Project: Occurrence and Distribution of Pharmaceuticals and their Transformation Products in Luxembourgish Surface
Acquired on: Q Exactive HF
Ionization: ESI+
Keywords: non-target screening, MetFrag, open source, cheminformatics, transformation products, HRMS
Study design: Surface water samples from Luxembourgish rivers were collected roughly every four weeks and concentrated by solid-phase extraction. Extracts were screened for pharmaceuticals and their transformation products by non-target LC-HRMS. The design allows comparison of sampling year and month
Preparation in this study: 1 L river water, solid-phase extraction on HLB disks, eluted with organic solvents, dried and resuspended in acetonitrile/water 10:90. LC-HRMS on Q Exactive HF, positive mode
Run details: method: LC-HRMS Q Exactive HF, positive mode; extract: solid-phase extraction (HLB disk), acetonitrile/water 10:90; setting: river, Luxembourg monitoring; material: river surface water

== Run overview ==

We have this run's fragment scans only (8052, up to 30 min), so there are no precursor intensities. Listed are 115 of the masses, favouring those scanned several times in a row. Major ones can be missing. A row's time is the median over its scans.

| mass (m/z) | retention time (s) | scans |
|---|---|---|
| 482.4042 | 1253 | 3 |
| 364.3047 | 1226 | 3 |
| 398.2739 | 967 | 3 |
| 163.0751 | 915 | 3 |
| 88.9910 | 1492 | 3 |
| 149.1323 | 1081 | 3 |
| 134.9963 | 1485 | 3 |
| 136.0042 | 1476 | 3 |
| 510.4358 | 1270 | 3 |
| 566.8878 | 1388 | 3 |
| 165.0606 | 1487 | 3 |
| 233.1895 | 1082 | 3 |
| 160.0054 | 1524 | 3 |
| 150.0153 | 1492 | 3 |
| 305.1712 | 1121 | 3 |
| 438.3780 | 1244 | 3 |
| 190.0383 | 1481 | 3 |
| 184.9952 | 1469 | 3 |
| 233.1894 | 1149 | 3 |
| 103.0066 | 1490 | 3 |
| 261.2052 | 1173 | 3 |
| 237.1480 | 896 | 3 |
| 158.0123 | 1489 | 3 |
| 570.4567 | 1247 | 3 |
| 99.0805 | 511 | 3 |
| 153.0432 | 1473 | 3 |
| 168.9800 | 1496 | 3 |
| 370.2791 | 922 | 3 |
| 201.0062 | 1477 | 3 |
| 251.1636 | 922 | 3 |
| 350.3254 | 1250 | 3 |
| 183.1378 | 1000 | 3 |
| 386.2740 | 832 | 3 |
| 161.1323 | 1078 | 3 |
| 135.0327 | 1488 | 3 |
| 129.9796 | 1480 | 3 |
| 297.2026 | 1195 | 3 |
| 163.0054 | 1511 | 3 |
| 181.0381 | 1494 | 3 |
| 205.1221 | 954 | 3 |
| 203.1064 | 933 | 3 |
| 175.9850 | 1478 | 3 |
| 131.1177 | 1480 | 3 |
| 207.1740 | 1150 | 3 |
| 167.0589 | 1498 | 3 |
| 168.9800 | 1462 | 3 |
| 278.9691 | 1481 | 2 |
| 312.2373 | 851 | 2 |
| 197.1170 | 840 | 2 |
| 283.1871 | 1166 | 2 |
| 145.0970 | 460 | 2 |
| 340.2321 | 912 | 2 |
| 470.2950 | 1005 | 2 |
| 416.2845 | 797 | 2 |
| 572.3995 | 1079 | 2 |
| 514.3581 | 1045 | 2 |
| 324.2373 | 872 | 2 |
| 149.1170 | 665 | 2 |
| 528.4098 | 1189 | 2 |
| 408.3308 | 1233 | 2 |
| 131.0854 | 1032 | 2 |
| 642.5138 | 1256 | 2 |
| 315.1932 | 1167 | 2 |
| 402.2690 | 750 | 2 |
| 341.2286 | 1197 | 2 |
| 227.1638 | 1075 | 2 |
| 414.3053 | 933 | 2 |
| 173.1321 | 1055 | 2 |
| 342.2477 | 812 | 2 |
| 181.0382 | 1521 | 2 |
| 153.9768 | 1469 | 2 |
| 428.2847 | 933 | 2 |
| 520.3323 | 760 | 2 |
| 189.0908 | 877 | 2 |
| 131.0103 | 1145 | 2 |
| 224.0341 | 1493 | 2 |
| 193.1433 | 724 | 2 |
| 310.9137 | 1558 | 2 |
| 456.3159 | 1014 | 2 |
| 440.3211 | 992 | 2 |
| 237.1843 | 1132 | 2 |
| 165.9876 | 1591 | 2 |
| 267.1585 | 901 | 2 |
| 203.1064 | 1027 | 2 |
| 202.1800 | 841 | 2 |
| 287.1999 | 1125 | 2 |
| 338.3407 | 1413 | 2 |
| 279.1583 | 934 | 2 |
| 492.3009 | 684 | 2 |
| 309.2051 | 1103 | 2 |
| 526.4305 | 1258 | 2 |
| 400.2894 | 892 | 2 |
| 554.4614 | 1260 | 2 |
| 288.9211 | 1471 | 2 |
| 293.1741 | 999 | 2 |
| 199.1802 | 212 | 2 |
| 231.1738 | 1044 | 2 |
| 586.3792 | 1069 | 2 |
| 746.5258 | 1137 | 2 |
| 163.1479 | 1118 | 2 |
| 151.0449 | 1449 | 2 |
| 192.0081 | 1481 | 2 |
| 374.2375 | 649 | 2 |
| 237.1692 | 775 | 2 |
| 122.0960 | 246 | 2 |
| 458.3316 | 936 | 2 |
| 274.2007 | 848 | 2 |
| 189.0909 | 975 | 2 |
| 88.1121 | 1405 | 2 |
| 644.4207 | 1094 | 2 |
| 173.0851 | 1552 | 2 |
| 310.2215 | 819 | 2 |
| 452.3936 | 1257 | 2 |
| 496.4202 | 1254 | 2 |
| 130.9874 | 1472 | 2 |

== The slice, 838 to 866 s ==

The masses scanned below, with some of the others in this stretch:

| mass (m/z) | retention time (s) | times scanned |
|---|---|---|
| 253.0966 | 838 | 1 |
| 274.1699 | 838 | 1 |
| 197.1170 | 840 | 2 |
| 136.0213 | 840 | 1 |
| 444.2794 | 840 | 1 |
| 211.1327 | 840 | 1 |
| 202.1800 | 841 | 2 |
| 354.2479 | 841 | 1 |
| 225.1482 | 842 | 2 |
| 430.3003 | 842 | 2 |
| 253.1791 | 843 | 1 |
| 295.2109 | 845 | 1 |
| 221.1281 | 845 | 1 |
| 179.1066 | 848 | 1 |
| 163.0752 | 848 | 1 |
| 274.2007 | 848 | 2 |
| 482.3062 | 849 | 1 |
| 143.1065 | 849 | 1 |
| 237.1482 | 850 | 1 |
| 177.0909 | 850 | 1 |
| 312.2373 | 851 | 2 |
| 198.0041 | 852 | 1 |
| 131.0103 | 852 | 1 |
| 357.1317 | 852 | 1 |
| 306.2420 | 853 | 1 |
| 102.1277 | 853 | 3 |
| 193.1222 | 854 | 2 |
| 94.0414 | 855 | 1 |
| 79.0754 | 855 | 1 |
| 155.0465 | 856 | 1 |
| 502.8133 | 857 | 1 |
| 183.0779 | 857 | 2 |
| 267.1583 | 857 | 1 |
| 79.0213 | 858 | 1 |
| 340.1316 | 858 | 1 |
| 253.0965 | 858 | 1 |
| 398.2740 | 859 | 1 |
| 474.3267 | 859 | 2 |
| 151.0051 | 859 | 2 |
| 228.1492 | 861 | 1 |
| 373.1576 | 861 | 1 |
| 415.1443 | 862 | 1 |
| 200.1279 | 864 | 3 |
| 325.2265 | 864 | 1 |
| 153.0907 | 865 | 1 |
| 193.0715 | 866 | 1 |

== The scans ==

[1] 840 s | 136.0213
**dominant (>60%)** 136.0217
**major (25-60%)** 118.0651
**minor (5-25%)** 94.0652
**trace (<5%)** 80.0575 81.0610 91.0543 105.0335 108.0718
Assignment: Ion formula probably C7H6NS+. The call may need more than this one scan.

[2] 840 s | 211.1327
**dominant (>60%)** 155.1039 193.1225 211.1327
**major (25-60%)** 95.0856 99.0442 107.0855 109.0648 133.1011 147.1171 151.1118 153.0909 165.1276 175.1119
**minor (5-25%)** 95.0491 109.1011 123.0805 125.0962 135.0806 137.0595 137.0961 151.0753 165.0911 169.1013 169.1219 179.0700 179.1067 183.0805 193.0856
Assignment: C12H19O3+; most likely C12H18O3 as [M+H]+. No structure assigned.
Assigned peaks:
211.1327: C12H19O3+ precursor
193.1225: C12H17O2+ loss of H2O
179.1067: C11H15O2+ loss of CH4O
175.1119: C12H15O+ loss of 2 H2O
169.1219: C10H17O2+ loss of C2H2O
165.1276: C11H17O+ loss of CH2O2
165.0911: C10H13O2+ loss of C2H6O
153.0909: C9H13O2+ loss of C3H6O
151.1118: C10H15O+ loss of C2H4O2
151.0753: C9H11O2+ loss of C3H8O
147.1171: C11H15+ loss of CH2O2 + H2O
137.0961: C9H13O+ loss of C3H6O2
137.0595: C8H9O2+ loss of C4H10O
135.0806: C9H11O+ loss of C3H8O2
133.1011: C10H13+ loss of C2H6O3
125.0962: C8H13O+ loss of C4H6O2
123.0805: C8H11O+ loss of C4H8O2
109.1011: C8H13+ loss of C4H6O3
109.0648: C7H9O+ loss of C5H10O2
107.0855: C8H11+ loss of C4H8O3
99.0442: C5H7O2+ loss of C7H12O
95.0856: C7H11+ loss of C5H8O3
95.0491: C6H7O+ loss of C6H12O2

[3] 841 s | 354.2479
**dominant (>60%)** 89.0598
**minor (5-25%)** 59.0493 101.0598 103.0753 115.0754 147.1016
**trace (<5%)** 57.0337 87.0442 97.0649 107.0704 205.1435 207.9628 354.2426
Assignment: Ion formula probably C16H36NO7+.
Assigned peaks:
205.1435: C10H21O4+ loss of C6H15NO3
147.1016: C7H15O3+
115.0754: C6H11O2+
103.0753: C5H11O2+
101.0598: C5H9O2+
97.0649: C6H9O+
89.0598: C4H9O2+
59.0493: C3H7O+

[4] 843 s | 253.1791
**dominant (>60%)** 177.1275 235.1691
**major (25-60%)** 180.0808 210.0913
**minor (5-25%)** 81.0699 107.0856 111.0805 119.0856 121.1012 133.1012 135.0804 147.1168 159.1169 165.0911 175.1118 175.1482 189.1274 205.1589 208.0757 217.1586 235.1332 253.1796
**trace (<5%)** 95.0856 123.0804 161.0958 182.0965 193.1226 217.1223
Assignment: C15H25O3+; most likely C15H24O3 as [M+H]+. No structure assigned.
Assigned peaks:
253.1796: C15H25O3+ precursor
235.1691: C15H23O2+ loss of H2O
217.1586: C15H21O+ loss of 2 H2O
205.1589: C14H21O+ loss of CH4O2
193.1226: C12H17O2+ loss of C3H8O
189.1274: C13H17O+
177.1275: C12H17O+ loss of C3H8O2
175.1482: C13H19+ loss of C2H6O3
175.1118: C12H15O+
165.0911: C10H13O2+ loss of C5H12O
159.1169: C12H15+
147.1168: C11H15+ loss of C4H10O3
135.0804: C9H11O+ loss of C6H14O2
133.1012: C10H13+ loss of C5H12O3
123.0804: C8H11O+ loss of C7H14O2
121.1012: C9H13+ loss of C6H12O3
119.0856: C9H11+ loss of C6H14O3
111.0805: C7H11O+ loss of C8H14O2
107.0856: C8H11+ loss of C7H14O3
95.0856: C7H11+ loss of C8H14O3
81.0699: C6H9+ loss of C9H16O3

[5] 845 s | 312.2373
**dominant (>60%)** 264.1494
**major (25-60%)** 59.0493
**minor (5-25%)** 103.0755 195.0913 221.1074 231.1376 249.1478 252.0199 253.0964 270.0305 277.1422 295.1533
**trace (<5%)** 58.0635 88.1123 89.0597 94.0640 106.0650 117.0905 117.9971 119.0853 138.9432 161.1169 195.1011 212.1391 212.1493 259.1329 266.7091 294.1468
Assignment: Ion formula probably C14H34NO6+. Another ion of the same compound would help confirm this.

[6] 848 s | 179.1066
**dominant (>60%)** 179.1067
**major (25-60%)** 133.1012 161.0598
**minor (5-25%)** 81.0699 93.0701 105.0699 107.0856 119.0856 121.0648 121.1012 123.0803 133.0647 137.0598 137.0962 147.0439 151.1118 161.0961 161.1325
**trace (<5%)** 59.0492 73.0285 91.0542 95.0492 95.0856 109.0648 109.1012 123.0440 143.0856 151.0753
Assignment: The ion is C11H15O2+.
Possible structures for C11H16O3 [M+H-H2O]+ (probability):
Loliolide, CC1(C)CC(O)CC2(C)OC(=O)C=C12, p=0.12
not listed, p=0.88
Assigned peaks:
179.1067: C11H15O2+ precursor
161.0961: C11H13O+ loss of H2O
151.1118: C10H15O+ loss of CO
151.0753: C9H11O2+ loss of C2H4
143.0856: C11H11+ loss of 2 H2O
137.0962: C9H13O+ loss of C2H2O
137.0598: C8H9O2+ loss of C3H6
133.1012: C10H13+ loss of CH2O2
133.0647: C9H9O+ loss of C2H6O
123.0803: C8H11O+ loss of C3H4O
123.0440: C7H7O2+ loss of C4H8
121.1012: C9H13+ loss of C2H2O2
121.0648: C8H9O+ loss of C3H6O
119.0856: C9H11+ loss of C2H4O2
109.1012: C8H13+ loss of C3H2O2
109.0648: C7H9O+ loss of C4H6O
107.0856: C8H11+ loss of C3H4O2
105.0699: C8H9+ loss of C3H6O2
95.0856: C7H11+ loss of C4H4O2
95.0492: C6H7O+ loss of C5H8O
93.0701: C7H9+ loss of C4H6O2
91.0542: C7H7+ loss of C4H8O2
81.0699: C6H9+ loss of C5H6O2
73.0285: C3H5O2+ loss of C8H10
59.0492: C3H7O+ loss of C8H8O

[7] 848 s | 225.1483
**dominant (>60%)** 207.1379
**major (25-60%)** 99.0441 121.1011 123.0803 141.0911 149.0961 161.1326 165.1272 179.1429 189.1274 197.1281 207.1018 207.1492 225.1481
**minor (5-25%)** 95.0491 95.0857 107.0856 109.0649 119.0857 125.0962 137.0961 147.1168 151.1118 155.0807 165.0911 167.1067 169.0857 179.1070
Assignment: C13H21O3+; most likely C13H20O3 as [M+H]+. No structure assigned.
Possible structures for C13H20O3 [M+H]+ (probability):
Methyl jasmonate, CCC=CCC1C(=O)CCC1CC(=O)OC, p=0.14
CC(=O)C=CC12OC1(C)CC(O)CC2(C)C, p=0.04
CC(=O)C=CC12CC(O)CC(C)(C)C1(C)O2, p=0.04
not listed, p=0.78
Assigned peaks:
225.1481: C13H21O3+ precursor
207.1379: C13H19O2+ loss of H2O
189.1274: C13H17O+ loss of 2 H2O
179.1429: C12H19O+ loss of CH2O2
179.1070: C11H15O2+ loss of C2H6O
169.0857: C9H13O3+ loss of C4H8
167.1067: C10H15O2+ loss of C3H6O
165.1272: C11H17O+ loss of C2H4O2
165.0911: C10H13O2+ loss of C3H8O
161.1326: C12H17+ loss of CH2O2 + H2O
151.1118: C10H15O+ loss of C3H6O2
149.0961: C10H13O+ loss of C3H8O2
147.1168: C11H15+ loss of C2H6O3
141.0911: C8H13O2+ loss of C5H8O
137.0961: C9H13O+ loss of C4H8O2
125.0962: C8H13O+ loss of C5H8O2
123.0803: C8H11O+ loss of C5H10O2
121.1011: C9H13+ loss of C4H8O3
119.0857: C9H11+ loss of C4H10O3
109.0649: C7H9O+ loss of C6H12O2
107.0856: C8H11+ loss of C5H10O3
99.0441: C5H7O2+ loss of C8H14O
95.0857: C7H11+ loss of C6H10O3
95.0491: C6H7O+ loss of C7H14O2

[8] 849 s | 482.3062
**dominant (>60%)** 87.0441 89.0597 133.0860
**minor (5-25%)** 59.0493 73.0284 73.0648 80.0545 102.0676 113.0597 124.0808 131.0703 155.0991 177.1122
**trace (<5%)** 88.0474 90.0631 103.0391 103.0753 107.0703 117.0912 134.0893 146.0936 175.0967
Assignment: Formula candidates: C23H49NO5PS+ 0.73. The first would be C23H48NO5PS as [M+H]+. Assuming C23H49NO5PS+: assigned ions: 113.0597 C6H9O2+, 87.0441 C4H7O2+, 73.0648 C4H9O+, 73.0284 C3H5O2+, 59.0493 C3H7O+.

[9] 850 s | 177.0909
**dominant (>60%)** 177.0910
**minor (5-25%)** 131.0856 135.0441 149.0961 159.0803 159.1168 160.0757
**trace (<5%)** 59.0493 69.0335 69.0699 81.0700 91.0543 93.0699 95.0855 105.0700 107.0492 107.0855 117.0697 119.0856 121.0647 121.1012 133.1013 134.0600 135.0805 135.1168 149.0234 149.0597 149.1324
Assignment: The ion is C11H13O2+.
Assigned peaks:
177.0910: C11H13O2+ precursor
159.0803: C11H11O+ loss of H2O
149.0961: C10H13O+ loss of CO
149.0597: C9H9O2+ loss of C2H4
135.0805: C9H11O+ loss of C2H2O
135.0441: C8H7O2+ loss of C3H6
133.1013: C10H13+ loss of CO2
131.0856: C10H11+ loss of CH2O2
121.1012: C9H13+ loss of C2O2
121.0647: C8H9O+ loss of C3H4O
119.0856: C9H11+ loss of C2H2O2
117.0697: C9H9+ loss of C2H4O2
107.0855: C8H11+ loss of C3H2O2
107.0492: C7H7O+ loss of C4H6O
105.0700: C8H9+ loss of C3H4O2
95.0855: C7H11+ loss of C4H2O2
93.0699: C7H9+ loss of C4H4O2
91.0543: C7H7+ loss of C4H6O2
81.0700: C6H9+ loss of C5H4O2
69.0699: C5H9+ loss of C6H4O2
69.0335: C4H5O+ loss of C7H8O
59.0493: C3H7O+ loss of C8H6O

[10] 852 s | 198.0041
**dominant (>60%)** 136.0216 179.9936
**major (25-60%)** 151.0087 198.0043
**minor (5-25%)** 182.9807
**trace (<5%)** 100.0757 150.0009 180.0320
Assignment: C8H8NOS2+; most likely C8H7NOS2 as [M+H]+. No structure assigned.
Possible structures for C8H7NOS2 [M+H]+ (probability):
2-methylsulfinyl-1,3-benzothiazole, CS(=O)c1nc2ccccc2s1 (in silico), p=0.21
not listed, p=0.79
Assigned peaks:
198.0043: C8H8NOS2+ precursor
179.9936: C8H6NS2+ loss of H2O
151.0087: C7H5NOS+•
136.0216: C7H6NS+ loss of CH2OS

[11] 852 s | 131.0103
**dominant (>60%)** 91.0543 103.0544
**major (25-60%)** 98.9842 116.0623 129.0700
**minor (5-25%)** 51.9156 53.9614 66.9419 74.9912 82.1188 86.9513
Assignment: Neutral losses: CH4O to 98.9842.

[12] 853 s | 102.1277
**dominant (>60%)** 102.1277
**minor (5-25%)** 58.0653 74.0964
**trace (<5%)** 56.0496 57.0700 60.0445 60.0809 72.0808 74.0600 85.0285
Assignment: [M+H]+ of C6H15N, probably Triethylamine, CCN(CC)CC.
Possible structures for C6H15N [M+H]+ (probability):
Triethylamine, CCN(CC)CC, p=0.76
not listed, p=0.24
Assigned peaks:
102.1277: C6H16N+ precursor
74.0964: C4H12N+ loss of C2H4
72.0808: C4H10N+ loss of C2H6
60.0809: C3H10N+ loss of C3H6
58.0653: C3H8N+ loss of C3H8
57.0700: C4H9+ loss of C2H7N

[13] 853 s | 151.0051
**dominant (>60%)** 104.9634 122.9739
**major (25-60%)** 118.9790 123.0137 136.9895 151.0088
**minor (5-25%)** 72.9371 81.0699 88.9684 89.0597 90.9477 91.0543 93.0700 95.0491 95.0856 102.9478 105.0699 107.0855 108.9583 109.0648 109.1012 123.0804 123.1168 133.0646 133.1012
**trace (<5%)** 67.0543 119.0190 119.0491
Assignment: Reads as inorganic or metal-containing ion.

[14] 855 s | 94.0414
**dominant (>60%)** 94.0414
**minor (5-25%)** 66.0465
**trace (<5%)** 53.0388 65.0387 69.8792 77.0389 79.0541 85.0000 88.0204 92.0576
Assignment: Neutral losses: CO to 66.0465. Small ions: 65.0387 C5H5+, 53.0388 C4H5+.

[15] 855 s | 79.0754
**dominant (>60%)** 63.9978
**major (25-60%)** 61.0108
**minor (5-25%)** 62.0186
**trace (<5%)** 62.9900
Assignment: Ion formula probably C3H11O2+. Another ion of the same compound would help confirm this.

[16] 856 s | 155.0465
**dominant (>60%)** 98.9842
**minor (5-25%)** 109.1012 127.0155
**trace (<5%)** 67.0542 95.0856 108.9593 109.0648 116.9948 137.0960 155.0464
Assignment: [M+H]+ of C4H11O4P, probably Diethyl hydrogen phosphate, CCOP(=O)(O)OCC. Likely class: Organic phosphoric acids and derivatives. This scan alone may not settle the call.
Possible structures for C4H11O4P [M+H]+ (probability):
Diethyl hydrogen phosphate, CCOP(=O)(O)OCC, p=0.83
not listed, p=0.17
Assigned peaks:
155.0464: C4H12O4P+ precursor
127.0155: C2H8O4P+ loss of C2H4
98.9842: H4O4P+ loss of C4H8

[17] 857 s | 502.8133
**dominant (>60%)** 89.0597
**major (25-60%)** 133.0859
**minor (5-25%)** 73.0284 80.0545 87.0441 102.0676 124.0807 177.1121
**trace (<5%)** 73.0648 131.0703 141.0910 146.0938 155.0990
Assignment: Small ions: 133.0859 C6H13O3+, 89.0597 C4H9O2+, 87.0441 C4H7O2+, 73.0284 C3H5O2+.

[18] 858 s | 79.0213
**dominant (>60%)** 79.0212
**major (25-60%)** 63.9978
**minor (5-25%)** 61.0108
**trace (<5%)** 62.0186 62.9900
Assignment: Dimethyl sulfoxide, C[S+](C)[O-]; C2H6OS, [M+H]+. No standard was run.
Possible structures for C2H6OS [M+H]+ (probability):
Dimethyl sulfoxide, C[S+](C)[O-], p=0.90
not listed, p=0.10
Assigned peaks:
79.0212: C2H7OS+ precursor
61.0108: C2H5S+ loss of H2O

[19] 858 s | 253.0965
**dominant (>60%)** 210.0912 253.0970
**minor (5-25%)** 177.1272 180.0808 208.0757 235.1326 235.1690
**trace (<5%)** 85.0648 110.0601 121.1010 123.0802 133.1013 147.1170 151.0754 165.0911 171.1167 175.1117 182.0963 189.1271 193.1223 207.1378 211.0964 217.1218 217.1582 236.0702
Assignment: Tentatively 2-Hydroxycarbamazepine, NC(=O)N1c2ccccc2C=Cc2cc(O)ccc21 or a related isomer (C15H12N2O2, [M+H]+).
Assigned peaks:
253.0970: C15H13N2O2+ precursor
236.0702: C15H10NO2+ loss of NH3
210.0912: C14H12NO+ loss of HNCO
208.0757: C14H10NO+ loss of CH3NO
180.0808: C13H10N+ loss of C2H3NO2

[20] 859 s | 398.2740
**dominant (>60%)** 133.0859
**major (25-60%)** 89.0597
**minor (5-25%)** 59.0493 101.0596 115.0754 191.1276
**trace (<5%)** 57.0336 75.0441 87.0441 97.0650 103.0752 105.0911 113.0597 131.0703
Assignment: C18H40NO8+; most likely C18H36O8 as [M+NH4]+. No structure assigned.
Assigned peaks:
191.1276: C9H19O4+
133.0859: C6H13O3+
115.0754: C6H11O2+
103.0752: C5H11O2+
101.0596: C5H9O2+
89.0597: C4H9O2+
75.0441: C3H7O2+
59.0493: C3H7O+

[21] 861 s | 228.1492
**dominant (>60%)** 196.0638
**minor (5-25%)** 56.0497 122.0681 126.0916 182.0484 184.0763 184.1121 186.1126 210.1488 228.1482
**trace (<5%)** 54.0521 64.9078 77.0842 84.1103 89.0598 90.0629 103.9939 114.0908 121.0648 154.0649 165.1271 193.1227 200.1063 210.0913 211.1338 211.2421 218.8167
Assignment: Small ions: 56.0497 C3H6N+.

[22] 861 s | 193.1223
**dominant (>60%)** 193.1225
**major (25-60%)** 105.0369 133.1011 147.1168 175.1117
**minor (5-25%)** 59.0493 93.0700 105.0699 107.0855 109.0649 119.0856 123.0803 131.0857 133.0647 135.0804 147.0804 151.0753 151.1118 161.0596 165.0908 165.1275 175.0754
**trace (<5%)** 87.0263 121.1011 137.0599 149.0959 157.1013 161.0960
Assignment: The ion is C12H17O2+.
Assigned peaks:
193.1225: C12H17O2+ precursor
175.1117: C12H15O+ loss of H2O
165.1275: C11H17O+ loss of CO
165.0908: C10H13O2+ loss of C2H4
161.0960: C11H13O+ loss of CH4O
157.1013: C12H13+ loss of 2 H2O
151.1118: C10H15O+ loss of C2H2O
151.0753: C9H11O2+ loss of C3H6
149.0959: C10H13O+ loss of C2H4O
147.1168: C11H15+ loss of CH2O2
147.0804: C10H11O+ loss of C2H6O
137.0599: C8H9O2+ loss of C4H8
135.0804: C9H11O+ loss of C3H6O
133.1011: C10H13+ loss of C2H4O2
133.0647: C9H9O+ loss of C3H8O
131.0857: C10H11+ loss of C2H6O2
123.0803: C8H11O+ loss of C4H6O
121.1011: C9H13+ loss of C3H4O2
119.0856: C9H11+ loss of C3H6O2
109.0649: C7H9O+ loss of C5H8O
107.0855: C8H11+ loss of C4H6O2
105.0699: C8H9+ loss of C4H8O2
93.0700: C7H9+ loss of C5H8O2
59.0493: C3H7O+ loss of C9H10O

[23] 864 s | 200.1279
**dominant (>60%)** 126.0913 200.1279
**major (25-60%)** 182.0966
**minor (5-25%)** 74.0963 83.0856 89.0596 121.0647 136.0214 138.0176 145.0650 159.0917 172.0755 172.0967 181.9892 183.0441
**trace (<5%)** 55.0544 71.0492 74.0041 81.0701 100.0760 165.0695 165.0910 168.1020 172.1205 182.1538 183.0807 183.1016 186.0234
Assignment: C10H18NO3+; most likely C10H17NO3 as [M+H]+. No structure assigned. Likely class: Carboxylic acids and derivatives.
Assigned peaks:
200.1279: C10H18NO3+ precursor
172.0967: C8H14NO3+ loss of C2H4
168.1020: C9H14NO2+ loss of CH4O
165.0910: C10H13O2+ loss of H2O + NH3
126.0913: C7H12NO+ loss of C3H6O2
121.0647: C8H9O+
89.0596: C4H9O2+ loss of C6H9NO
83.0856: C6H11+ loss of C4H7NO3
74.0963: C4H12N+ loss of C6H6O3
71.0492: C4H7O+ loss of C6H11NO2

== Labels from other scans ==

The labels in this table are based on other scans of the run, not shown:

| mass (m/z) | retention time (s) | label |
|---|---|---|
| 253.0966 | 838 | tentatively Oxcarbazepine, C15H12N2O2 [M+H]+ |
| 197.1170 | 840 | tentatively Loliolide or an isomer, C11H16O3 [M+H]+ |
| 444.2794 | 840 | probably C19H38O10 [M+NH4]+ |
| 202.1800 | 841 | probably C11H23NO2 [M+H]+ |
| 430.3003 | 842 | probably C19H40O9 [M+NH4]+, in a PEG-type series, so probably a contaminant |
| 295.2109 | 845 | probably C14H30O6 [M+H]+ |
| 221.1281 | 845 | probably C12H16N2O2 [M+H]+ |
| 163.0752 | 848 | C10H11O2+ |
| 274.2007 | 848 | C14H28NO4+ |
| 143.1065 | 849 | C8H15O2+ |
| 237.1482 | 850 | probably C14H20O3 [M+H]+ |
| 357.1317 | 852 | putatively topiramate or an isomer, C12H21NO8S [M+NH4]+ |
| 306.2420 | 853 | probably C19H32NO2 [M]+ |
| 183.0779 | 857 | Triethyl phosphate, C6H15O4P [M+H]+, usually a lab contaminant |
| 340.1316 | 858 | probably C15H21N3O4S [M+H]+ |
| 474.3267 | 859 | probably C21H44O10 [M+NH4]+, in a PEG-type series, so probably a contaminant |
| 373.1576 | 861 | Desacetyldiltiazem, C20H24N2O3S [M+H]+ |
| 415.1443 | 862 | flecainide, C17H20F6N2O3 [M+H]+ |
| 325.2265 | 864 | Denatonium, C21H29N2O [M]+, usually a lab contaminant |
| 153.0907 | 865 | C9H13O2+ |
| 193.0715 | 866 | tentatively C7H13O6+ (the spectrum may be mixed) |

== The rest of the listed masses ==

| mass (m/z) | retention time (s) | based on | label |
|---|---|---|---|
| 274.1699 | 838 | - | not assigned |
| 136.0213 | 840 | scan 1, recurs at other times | tentatively C7H6NS+ (perhaps background, or a peak's tail) |
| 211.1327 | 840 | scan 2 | probably C12H18O3 [M+H]+ |
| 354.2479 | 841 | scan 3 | tentatively C16H36NO7+, in a PEG-type series, so probably a contaminant |
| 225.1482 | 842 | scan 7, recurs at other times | probably C13H20O3 [M+H]+ (perhaps background, or a peak's tail) |
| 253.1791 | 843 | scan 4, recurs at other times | probably C15H24O3 [M+H]+ (perhaps background, or a peak's tail) |
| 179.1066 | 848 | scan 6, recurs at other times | C11H15O2+ (perhaps background, or a peak's tail) |
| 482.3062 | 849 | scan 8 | not assigned |
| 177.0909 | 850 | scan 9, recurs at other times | C11H13O2+ (perhaps background, or a peak's tail) |
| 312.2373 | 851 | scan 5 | tentatively C14H34NO6+, in a PEG-type series, so probably a contaminant |
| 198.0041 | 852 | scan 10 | probably C8H7NOS2 [M+H]+ |
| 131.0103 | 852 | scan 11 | not assigned |
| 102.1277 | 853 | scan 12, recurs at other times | likely Triethylamine, C6H15N [M+H]+, usually a lab contaminant (perhaps background, or a peak's tail) |
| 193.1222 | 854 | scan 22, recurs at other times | C12H17O2+ (perhaps background, or a peak's tail) |
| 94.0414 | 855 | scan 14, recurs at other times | not assigned (perhaps background, or a peak's tail) |
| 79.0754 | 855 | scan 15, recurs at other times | tentatively C3H11O2+ (perhaps background, or a peak's tail) |
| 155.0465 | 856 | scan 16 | likely Diethyl hydrogen phosphate, C4H11O4P [M+H]+, usually a lab contaminant |
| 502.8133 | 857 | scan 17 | not assigned |
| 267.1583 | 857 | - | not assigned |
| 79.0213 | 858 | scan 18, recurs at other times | Dimethyl sulfoxide, C2H6OS [M+H]+, usually a lab contaminant (perhaps background, or a peak's tail) |
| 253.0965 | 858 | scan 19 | tentatively 2-Hydroxycarbamazepine or an isomer, C15H12N2O2 [M+H]+ |
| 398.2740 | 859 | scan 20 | probably C18H36O8 [M+NH4]+, in a PEG-type series, so probably a contaminant |
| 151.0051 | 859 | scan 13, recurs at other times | probably an inorganic or metal-containing ion (perhaps background, or a peak's tail) |
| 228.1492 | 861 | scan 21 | not assigned |
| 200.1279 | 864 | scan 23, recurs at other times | probably C10H17NO3 [M+H]+ (perhaps background, or a peak's tail) |